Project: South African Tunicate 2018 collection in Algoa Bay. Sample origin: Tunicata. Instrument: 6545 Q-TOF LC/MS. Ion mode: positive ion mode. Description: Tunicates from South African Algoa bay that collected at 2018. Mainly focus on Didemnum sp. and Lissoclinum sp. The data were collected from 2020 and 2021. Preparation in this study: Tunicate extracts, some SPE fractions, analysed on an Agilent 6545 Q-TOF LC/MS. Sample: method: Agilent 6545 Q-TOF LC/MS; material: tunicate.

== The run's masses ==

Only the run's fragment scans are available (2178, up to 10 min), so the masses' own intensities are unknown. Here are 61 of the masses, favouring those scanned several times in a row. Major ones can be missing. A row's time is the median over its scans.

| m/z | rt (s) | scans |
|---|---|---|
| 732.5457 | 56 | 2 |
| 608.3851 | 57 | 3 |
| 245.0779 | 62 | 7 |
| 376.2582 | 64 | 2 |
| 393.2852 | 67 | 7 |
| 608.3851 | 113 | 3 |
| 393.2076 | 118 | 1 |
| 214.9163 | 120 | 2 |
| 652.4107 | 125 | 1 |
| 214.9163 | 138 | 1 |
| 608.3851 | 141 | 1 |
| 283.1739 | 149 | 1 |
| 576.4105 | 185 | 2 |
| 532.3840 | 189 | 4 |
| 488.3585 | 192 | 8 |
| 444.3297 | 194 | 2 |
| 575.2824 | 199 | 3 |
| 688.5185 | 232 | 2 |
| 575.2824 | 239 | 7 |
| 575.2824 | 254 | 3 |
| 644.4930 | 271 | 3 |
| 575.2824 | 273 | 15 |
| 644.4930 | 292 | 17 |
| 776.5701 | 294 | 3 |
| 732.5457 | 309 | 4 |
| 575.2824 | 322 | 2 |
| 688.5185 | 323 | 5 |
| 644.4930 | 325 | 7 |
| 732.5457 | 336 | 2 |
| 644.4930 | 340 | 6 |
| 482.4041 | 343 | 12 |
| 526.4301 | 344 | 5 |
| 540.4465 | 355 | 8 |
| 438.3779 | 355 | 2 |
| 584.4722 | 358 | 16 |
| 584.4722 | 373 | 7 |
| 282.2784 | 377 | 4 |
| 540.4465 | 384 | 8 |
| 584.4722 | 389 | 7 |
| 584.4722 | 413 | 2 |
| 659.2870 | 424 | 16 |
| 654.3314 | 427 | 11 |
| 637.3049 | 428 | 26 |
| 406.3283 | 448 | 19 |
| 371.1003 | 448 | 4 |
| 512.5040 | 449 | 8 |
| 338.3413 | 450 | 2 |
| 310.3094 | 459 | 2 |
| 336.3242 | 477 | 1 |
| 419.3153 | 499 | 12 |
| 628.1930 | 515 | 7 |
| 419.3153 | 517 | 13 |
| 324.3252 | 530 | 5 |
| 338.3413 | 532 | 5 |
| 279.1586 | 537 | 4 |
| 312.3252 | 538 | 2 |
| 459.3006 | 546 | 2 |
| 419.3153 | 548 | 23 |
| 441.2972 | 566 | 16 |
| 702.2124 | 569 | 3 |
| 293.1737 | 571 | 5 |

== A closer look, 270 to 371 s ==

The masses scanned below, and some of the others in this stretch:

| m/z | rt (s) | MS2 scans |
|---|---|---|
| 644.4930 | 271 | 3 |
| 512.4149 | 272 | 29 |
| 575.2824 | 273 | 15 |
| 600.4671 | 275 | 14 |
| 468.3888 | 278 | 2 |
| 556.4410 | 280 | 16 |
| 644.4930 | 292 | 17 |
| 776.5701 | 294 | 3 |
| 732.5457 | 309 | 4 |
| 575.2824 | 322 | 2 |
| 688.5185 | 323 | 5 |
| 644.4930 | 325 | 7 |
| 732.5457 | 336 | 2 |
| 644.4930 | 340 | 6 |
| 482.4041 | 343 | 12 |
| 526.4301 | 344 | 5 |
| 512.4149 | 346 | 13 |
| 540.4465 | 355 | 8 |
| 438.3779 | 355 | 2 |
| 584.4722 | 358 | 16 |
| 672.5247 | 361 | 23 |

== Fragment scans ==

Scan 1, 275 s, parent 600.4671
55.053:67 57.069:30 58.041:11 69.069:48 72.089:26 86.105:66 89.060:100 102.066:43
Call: Tentatively Polidocanol, CCCCCCCCCCCCOCCOCCOCCOCCOCCOCCOCCOCCOCCO or a related isomer (C30H62O10, [M+NH4]+). Class: Organooxygen compounds.
Fragment ions:
55.053 = C4H7+
69.069 = C5H9+
89.060 = C4H9O2+

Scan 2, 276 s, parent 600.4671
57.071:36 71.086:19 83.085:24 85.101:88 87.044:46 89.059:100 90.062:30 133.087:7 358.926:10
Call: Tentatively Polidocanol, CCCCCCCCCCCCOCCOCCOCCOCCOCCOCCOCCOCCOCCO or a related isomer (C30H62O10, [M+NH4]+). A better scan would help confirm this.
Fragment ions:
71.086 = C5H11+
83.085 = C6H11+
85.101 = C6H13+
87.044 = C4H7O2+
89.059 = C4H9O2+

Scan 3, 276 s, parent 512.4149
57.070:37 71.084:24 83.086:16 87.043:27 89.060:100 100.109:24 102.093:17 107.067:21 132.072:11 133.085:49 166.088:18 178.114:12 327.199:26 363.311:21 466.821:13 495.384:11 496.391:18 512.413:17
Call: C26H58NO8+; most likely C26H54O8 as [M+NH4]+. No structure assigned.

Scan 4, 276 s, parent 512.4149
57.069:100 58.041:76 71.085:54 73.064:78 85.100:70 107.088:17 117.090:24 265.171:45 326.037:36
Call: Tentative composition C26H58NO8+.
Ranked candidates for C26H54O8 [M+NH4]+:
Dodecylheptaglycol, CCCCCCCCCCCCOCCOCCOCCOCCOCCOCCOCCO 0.22
CCCCCCCCCCOCCOCCOCCOCCOCCOCCOCCOCC 0.04
1,1,1,2-tetrakis(2-ethoxyethoxy)decane, CCCCCCCCC(OCCOCC)C(OCCOCC)(OCCOCC)OCCOCC 0.03
something else 0.71
Fragment ions:
71.085 = C5H11+
73.064 = C4H9O+
85.100 = C6H13+
117.090 = C6H13O2+

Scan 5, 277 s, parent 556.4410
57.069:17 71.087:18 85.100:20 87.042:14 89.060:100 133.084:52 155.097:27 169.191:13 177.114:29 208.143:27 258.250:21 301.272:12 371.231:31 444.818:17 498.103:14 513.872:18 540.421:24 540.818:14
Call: C28H62NO9+; most likely C28H58O9 as [M+NH4]+. No structure assigned.

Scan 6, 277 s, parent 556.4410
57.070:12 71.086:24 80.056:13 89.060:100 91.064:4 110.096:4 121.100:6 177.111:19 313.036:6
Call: Likely Octaethylene glycol monododecyl ether, CCCCCCCCCCCCOCCOCCOCCOCCOCCOCCOCCOCCO or a close isomer (C28H58O9, [M+NH4]+). Class: Organooxygen compounds.
Fragment ions:
57.070 = C4H9+
71.086 = C5H11+
89.060 = C4H9O2+

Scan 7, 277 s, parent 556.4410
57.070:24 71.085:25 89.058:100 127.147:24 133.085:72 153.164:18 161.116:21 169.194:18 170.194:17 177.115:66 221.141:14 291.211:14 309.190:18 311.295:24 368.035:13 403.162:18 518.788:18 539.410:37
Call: Composition C28H62NO9+; not identified further.

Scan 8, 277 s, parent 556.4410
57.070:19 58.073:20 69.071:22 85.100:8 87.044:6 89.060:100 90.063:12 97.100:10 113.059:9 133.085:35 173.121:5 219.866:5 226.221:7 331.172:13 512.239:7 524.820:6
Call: Likely Octaethylene glycol monododecyl ether, CCCCCCCCCCCCOCCOCCOCCOCCOCCOCCOCCOCCO or a close isomer (C28H58O9, [M+NH4]+).
Fragment ions:
57.070 = C4H9+
87.044 = C4H7O2+
89.060 = C4H9O2+
97.100 = C7H13+
113.059 = C6H9O2+

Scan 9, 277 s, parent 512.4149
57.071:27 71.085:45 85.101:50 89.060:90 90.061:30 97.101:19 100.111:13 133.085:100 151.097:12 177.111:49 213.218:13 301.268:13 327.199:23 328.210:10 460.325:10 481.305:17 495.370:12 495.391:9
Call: C26H58NO8+; most likely C26H54O8 as [M+NH4]+. No structure assigned. Class: Organooxygen compounds. A better scan would help confirm this.
Ranked candidates for C26H54O8 [M+NH4]+:
Dodecylheptaglycol, CCCCCCCCCCCCOCCOCCOCCOCCOCCOCCOCCO 0.48
something else 0.52
Fragment ions:
71.085 = C5H11+
85.101 = C6H13+
89.060 = C4H9O2+
97.101 = C7H13+
133.085 = C6H13O3+
151.097 = C6H15O4+
495.391 = C26H55O8+

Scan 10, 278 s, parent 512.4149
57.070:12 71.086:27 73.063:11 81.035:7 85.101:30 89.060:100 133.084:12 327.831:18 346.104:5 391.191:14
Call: C26H58NO8+; most likely C26H54O8 as [M+NH4]+. No structure assigned. Class: Organooxygen compounds. A better scan would help confirm this.
Ranked candidates for C26H54O8 [M+NH4]+:
Dodecylheptaglycol, CCCCCCCCCCCCOCCOCCOCCOCCOCCOCCOCCO 0.48
something else 0.52
Fragment ions:
57.070 = C4H9+
71.086 = C5H11+
85.101 = C6H13+
89.060 = C4H9O2+

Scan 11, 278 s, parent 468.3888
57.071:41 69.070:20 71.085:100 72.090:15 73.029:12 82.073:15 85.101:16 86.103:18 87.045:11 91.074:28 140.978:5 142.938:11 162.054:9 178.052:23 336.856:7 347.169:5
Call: Tentative composition C24H54NO7+. A better scan would help confirm this.
Ranked candidates for C24H50O7 [M+NH4]+:
Hexaethylene glycol monododecyl ether, CCCCCCCCCCCCOCCOCCOCCOCCOCCOCCO 0.29
CCCCCCOCCOCCOCCOCCOCCOCCOCCCCCC 0.03
something else 0.68
Fragment ions:
57.071 = C4H9+
69.070 = C5H9+
71.085 = C5H11+
73.029 = C3H5O2+
85.101 = C6H13+
91.074 = C4H11O2+

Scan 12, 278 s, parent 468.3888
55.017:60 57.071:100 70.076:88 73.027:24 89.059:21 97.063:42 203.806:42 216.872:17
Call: Tentative composition C24H54NO7+. A better scan would help confirm this.

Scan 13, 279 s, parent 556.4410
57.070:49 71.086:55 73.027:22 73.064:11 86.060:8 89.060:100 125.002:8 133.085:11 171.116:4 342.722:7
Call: Likely Octaethylene glycol monododecyl ether, CCCCCCCCCCCCOCCOCCOCCOCCOCCOCCOCCOCCO or a close isomer (C28H58O9, [M+NH4]+).
Fragment ions:
57.070 = C4H9+
71.086 = C5H11+
73.064 = C4H9O+
89.060 = C4H9O2+
171.116 = C13H15+

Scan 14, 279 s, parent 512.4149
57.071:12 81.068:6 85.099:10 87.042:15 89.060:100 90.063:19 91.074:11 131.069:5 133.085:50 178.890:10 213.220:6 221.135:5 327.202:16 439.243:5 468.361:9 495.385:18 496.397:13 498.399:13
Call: C26H58NO8+; most likely C26H54O8 as [M+NH4]+. No structure assigned.

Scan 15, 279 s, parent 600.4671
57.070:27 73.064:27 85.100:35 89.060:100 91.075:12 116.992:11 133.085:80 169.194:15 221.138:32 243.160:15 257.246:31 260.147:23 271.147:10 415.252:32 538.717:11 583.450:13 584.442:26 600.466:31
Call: Tentatively Polidocanol, CCCCCCCCCCCCOCCOCCOCCOCCOCCOCCOCCOCCOCCO or a related isomer (C30H62O10, [M+NH4]+). Class: Organooxygen compounds.
Fragment ions:
57.070 = C4H9+
73.064 = C4H9O+
89.060 = C4H9O2+
91.075 = C4H11O2+
133.085 = C6H13O3+
169.194 = C12H25+
221.138 = C10H21O5+
243.160 = C13H23O4+
257.246 = C16H33O2+
415.252 = C18H39O10+
600.466 = C30H66NO10+ precursor

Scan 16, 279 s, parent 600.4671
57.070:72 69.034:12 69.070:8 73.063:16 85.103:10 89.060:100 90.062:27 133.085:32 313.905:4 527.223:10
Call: Likely Polidocanol, CCCCCCCCCCCCOCCOCCOCCOCCOCCOCCOCCOCCOCCO or a close isomer (C30H62O10, [M+NH4]+). Class: Organooxygen compounds.
Fragment ions:
57.070 = C4H9+
69.034 = C4H5O+
69.070 = C5H9+
89.060 = C4H9O2+
133.085 = C6H13O3+

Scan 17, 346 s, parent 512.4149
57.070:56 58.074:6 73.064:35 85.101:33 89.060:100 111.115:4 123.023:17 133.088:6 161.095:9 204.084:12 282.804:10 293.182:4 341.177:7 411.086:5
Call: C26H58NO8+; most likely C26H54O8 as [M+NH4]+. No structure assigned. A better scan would help confirm this.
Ranked candidates for C26H54O8 [M+NH4]+:
Dodecylheptaglycol, CCCCCCCCCCCCOCCOCCOCCOCCOCCOCCOCCO 0.31
CCCCCCOCCOCCOCCOCCOCCOCCOCCOCCCCCC 0.03
something else 0.66
Fragment ions:
57.070 = C4H9+
73.064 = C4H9O+
85.101 = C6H13+
89.060 = C4H9O2+
161.095 = C11H13O+

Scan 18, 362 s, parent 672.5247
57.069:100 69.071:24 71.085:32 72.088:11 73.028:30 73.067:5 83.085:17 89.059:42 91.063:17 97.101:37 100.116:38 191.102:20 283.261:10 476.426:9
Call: Tentative composition C34H74NO11+. A better scan would help confirm this.
Ranked candidates for C34H70O11 [M+NH4]+:
CCCCCCCCCCCCCCOCCOCCOCCOCCOCCOCCOCCOCCOCCOCCO 0.11
something else 0.89
Fragment ions:
57.069 = C4H9+
69.071 = C5H9+
71.085 = C5H11+
73.028 = C3H5O2+
83.085 = C6H11+
89.059 = C4H9O2+
97.101 = C7H13+

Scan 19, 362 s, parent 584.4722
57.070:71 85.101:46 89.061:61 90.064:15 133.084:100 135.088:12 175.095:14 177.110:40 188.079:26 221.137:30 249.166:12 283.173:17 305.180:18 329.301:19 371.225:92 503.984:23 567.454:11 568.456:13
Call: Tentative composition C30H66NO9+.

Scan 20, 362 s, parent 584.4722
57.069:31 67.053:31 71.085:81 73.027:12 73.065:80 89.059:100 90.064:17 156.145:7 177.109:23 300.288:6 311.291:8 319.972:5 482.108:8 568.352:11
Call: Tentatively CCCCCCCCCCCCCCOCCOCCOCCOCCOCCOCCOCCOCCO or a related isomer (C30H62O9, [M+NH4]+). Class: Organooxygen compounds.
Ranked candidates for C30H62O9 [M+NH4]+:
CCCCCCCCCCCCCCOCCOCCOCCOCCOCCOCCOCCOCCO 0.34
CCCCCCCCCCCCOCCOCCOCCOCCOCCOCCOCCOCCOCC 0.23
CCCCCCCCCCCCOCC(C)OCC(C)OCCOCCOCCOCCOCCOCCO 0.03
something else 0.40
Fragment ions:
57.069 = C4H9+
71.085 = C5H11+
73.027 = C3H5O2+
73.065 = C4H9O+
89.059 = C4H9O2+
300.288 = C18H38NO2+

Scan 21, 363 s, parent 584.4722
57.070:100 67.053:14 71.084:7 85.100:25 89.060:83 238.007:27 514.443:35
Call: Tentatively CCCCCCCCCCCCCCOCCOCCOCCOCCOCCOCCOCCOCCO or a related isomer (C30H62O9, [M+NH4]+).
Fragment ions:
57.070 = C4H9+
85.100 = C6H13+
89.060 = C4H9O2+

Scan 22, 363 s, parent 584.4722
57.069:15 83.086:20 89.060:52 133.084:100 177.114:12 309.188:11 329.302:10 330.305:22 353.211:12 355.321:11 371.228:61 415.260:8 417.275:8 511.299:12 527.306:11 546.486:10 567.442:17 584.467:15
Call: Tentative composition C30H66NO9+. A better scan would help confirm this.

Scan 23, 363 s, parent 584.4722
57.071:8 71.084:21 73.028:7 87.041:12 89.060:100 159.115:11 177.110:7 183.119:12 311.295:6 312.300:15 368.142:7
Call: C30H66NO9+; most likely C30H62O9 as [M+NH4]+. No structure assigned.
Ranked candidates for C30H62O9 [M+NH4]+:
CCCCCCCCCCCCCCOCCOCCOCCOCCOCCOCCOCCOCCO 0.46
something else 0.54
Fragment ions:
73.028 = C3H5O2+
89.060 = C4H9O2+
311.295 = C20H39O2+

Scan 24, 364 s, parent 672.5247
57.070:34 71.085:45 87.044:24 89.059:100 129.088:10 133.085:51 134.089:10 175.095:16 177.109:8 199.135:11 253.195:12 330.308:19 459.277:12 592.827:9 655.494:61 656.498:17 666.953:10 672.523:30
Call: C34H74NO11+; most likely C34H70O11 as [M+NH4]+. No structure assigned.
Ranked candidates for C34H70O11 [M+NH4]+:
CCCCCCCCCCCCCCOCCOCCOCCOCCOCCOCCOCCOCCOCCOCCO 0.18
something else 0.82
Fragment ions:
57.070 = C4H9+
71.085 = C5H11+
87.044 = C4H7O2+
89.059 = C4H9O2+
133.085 = C6H13O3+
199.135 = C14H17N+•
253.195 = C19H25+
459.277 = C20H43O11+
672.523 = C34H74NO11+ precursor

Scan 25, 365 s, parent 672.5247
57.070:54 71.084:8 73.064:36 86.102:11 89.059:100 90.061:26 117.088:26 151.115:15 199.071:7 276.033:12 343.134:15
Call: Tentative composition C34H74NO11+. A better scan would help confirm this.
Ranked candidates for C34H70O11 [M+NH4]+:
CCCCCCCCCCCCCCOCCOCCOCCOCCOCCOCCOCCOCCOCCOCCO 0.11
something else 0.89
Fragment ions:
57.070 = C4H9+
89.059 = C4H9O2+

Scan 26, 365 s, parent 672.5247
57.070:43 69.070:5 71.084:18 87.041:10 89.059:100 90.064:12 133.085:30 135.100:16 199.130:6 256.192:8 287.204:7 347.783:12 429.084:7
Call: Tentative composition C34H74NO11+. A better scan would help confirm this.
Ranked candidates for C34H70O11 [M+NH4]+:
CCCCCCCCCCCCCCOCCOCCOCCOCCOCCOCCOCCOCCOCCOCCO 0.11
something else 0.89
Fragment ions:
57.070 = C4H9+
69.070 = C5H9+
89.059 = C4H9O2+
256.192 = C14H26NO3+

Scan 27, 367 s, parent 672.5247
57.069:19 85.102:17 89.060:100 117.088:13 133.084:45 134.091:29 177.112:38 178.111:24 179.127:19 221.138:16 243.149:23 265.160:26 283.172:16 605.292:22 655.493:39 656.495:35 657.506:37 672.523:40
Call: Tentative composition C34H74NO11+.

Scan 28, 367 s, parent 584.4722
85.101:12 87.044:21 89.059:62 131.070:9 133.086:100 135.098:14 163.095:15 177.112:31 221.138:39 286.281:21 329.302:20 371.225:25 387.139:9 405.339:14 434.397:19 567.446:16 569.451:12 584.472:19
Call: Tentatively CCCCCCCCCCCCCCOCCOCCOCCOCCOCCOCCOCCOCCO or a related isomer (C30H62O9, [M+NH4]+). Class: Organooxygen compounds.
Fragment ions:
85.101 = C6H13+
87.044 = C4H7O2+
89.059 = C4H9O2+
131.070 = C6H11O3+
133.086 = C6H13O3+
221.138 = C10H21O5+
371.225 = C16H35O9+
434.397 = C28H52NO2+
567.446 = C30H63O9+
584.472 = C30H66NO9+ precursor

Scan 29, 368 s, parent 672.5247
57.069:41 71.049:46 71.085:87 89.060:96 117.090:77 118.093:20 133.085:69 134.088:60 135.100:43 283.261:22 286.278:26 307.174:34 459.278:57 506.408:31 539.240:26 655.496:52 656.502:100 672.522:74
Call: C34H74NO11+; most likely C34H70O11 as [M+NH4]+. No structure assigned. Class: Organooxygen compounds.
Ranked candidates for C34H70O11 [M+NH4]+:
CCCCCCCCCCCCCCOCCOCCOCCOCCOCCOCCOCCOCCOCCOCCO 0.38
CCCCCCCOCCOCCOCCOCCOCCOCCOCCOCCOCCOCCOCCCCCCC 0.05
CCCCCCCCOCCOCCOCCOCCOCCOCCOCCOCCOCCOCCOCCCCCC 0.04
CCCCCCCCCCOCCOCCOCCOCCOCCOCCOCCOCCOCCOCCOCCCC 0.04
something else 0.49
Fragment ions:
57.069 = C4H9+
71.049 = C4H7O+
71.085 = C5H11+
89.060 = C4H9O2+
133.085 = C6H13O3+
283.261 = C18H35O2+
307.174 = C14H27O7+
459.278 = C20H43O11+
655.496 = C34H71O11+
672.522 = C34H74NO11+ precursor

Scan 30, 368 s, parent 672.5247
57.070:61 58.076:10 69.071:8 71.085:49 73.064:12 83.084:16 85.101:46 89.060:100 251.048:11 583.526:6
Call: C34H74NO11+; most likely C34H70O11 as [M+NH4]+. No structure assigned.
Ranked candidates for C34H70O11 [M+NH4]+:
CCCCCCCCCCCCCCOCCOCCOCCOCCOCCOCCOCCOCCOCCOCCO 0.46
CCCCCCCCCCCCOCCOCCOCCOCCOCCOCCOCCOCCOCCOCCOCC 0.09
something else 0.45
Fragment ions:
57.070 = C4H9+
71.085 = C5H11+
73.064 = C4H9O+
85.101 = C6H13+
89.060 = C4H9O2+

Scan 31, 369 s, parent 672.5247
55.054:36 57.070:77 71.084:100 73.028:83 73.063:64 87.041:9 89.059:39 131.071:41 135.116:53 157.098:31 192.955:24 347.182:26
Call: Tentative composition C34H74NO11+. A better scan would help confirm this.
Ranked candidates for C34H70O11 [M+NH4]+:
CCCCCCCCCCCCCCOCCOCCOCCOCCOCCOCCOCCOCCOCCOCCO 0.11
something else 0.89
Fragment ions:
55.054 = C4H7+
57.070 = C4H9+
73.028 = C3H5O2+
89.059 = C4H9O2+
135.116 = C10H15+

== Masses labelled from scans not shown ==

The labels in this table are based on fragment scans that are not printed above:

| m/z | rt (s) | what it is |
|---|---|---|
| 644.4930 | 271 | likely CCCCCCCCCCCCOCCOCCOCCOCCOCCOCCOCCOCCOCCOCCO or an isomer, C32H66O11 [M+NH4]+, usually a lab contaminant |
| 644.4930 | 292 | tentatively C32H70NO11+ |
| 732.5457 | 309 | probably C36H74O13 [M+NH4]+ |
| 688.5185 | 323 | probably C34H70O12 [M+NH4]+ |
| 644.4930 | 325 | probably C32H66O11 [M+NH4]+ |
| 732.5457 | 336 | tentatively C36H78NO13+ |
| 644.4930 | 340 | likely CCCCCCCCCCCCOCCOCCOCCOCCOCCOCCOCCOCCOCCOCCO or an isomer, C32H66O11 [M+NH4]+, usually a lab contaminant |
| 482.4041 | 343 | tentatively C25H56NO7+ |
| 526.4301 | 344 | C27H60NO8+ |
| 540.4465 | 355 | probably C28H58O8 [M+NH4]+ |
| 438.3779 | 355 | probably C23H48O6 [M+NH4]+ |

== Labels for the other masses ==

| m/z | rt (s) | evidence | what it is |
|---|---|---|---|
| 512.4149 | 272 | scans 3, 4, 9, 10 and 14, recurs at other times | probably C26H54O8 [M+NH4]+ (perhaps background, or a peak's tail) |
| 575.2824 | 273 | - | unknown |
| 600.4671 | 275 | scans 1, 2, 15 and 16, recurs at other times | likely Polidocanol or an isomer, C30H62O10 [M+NH4]+, usually a lab contaminant (perhaps background, or a peak's tail) |
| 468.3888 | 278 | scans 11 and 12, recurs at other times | tentatively C24H54NO7+ (perhaps background, or a peak's tail) |
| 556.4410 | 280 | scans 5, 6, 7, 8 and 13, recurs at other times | likely Octaethylene glycol monododecyl ether or an isomer, C28H58O9 [M+NH4]+, usually a lab contaminant (perhaps background, or a peak's tail) |
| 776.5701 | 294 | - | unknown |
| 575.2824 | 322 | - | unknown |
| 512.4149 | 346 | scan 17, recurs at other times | probably C26H54O8 [M+NH4]+ (perhaps background, or a peak's tail) |
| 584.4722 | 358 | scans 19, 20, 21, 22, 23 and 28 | tentatively CCCCCCCCCCCCCCOCCOCCOCCOCCOCCOCCOCCOCCO or an isomer, C30H62O9 [M+NH4]+, usually a lab contaminant |
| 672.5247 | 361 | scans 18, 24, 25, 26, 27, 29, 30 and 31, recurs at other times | probably C34H70O11 [M+NH4]+ (perhaps background, or a peak's tail) |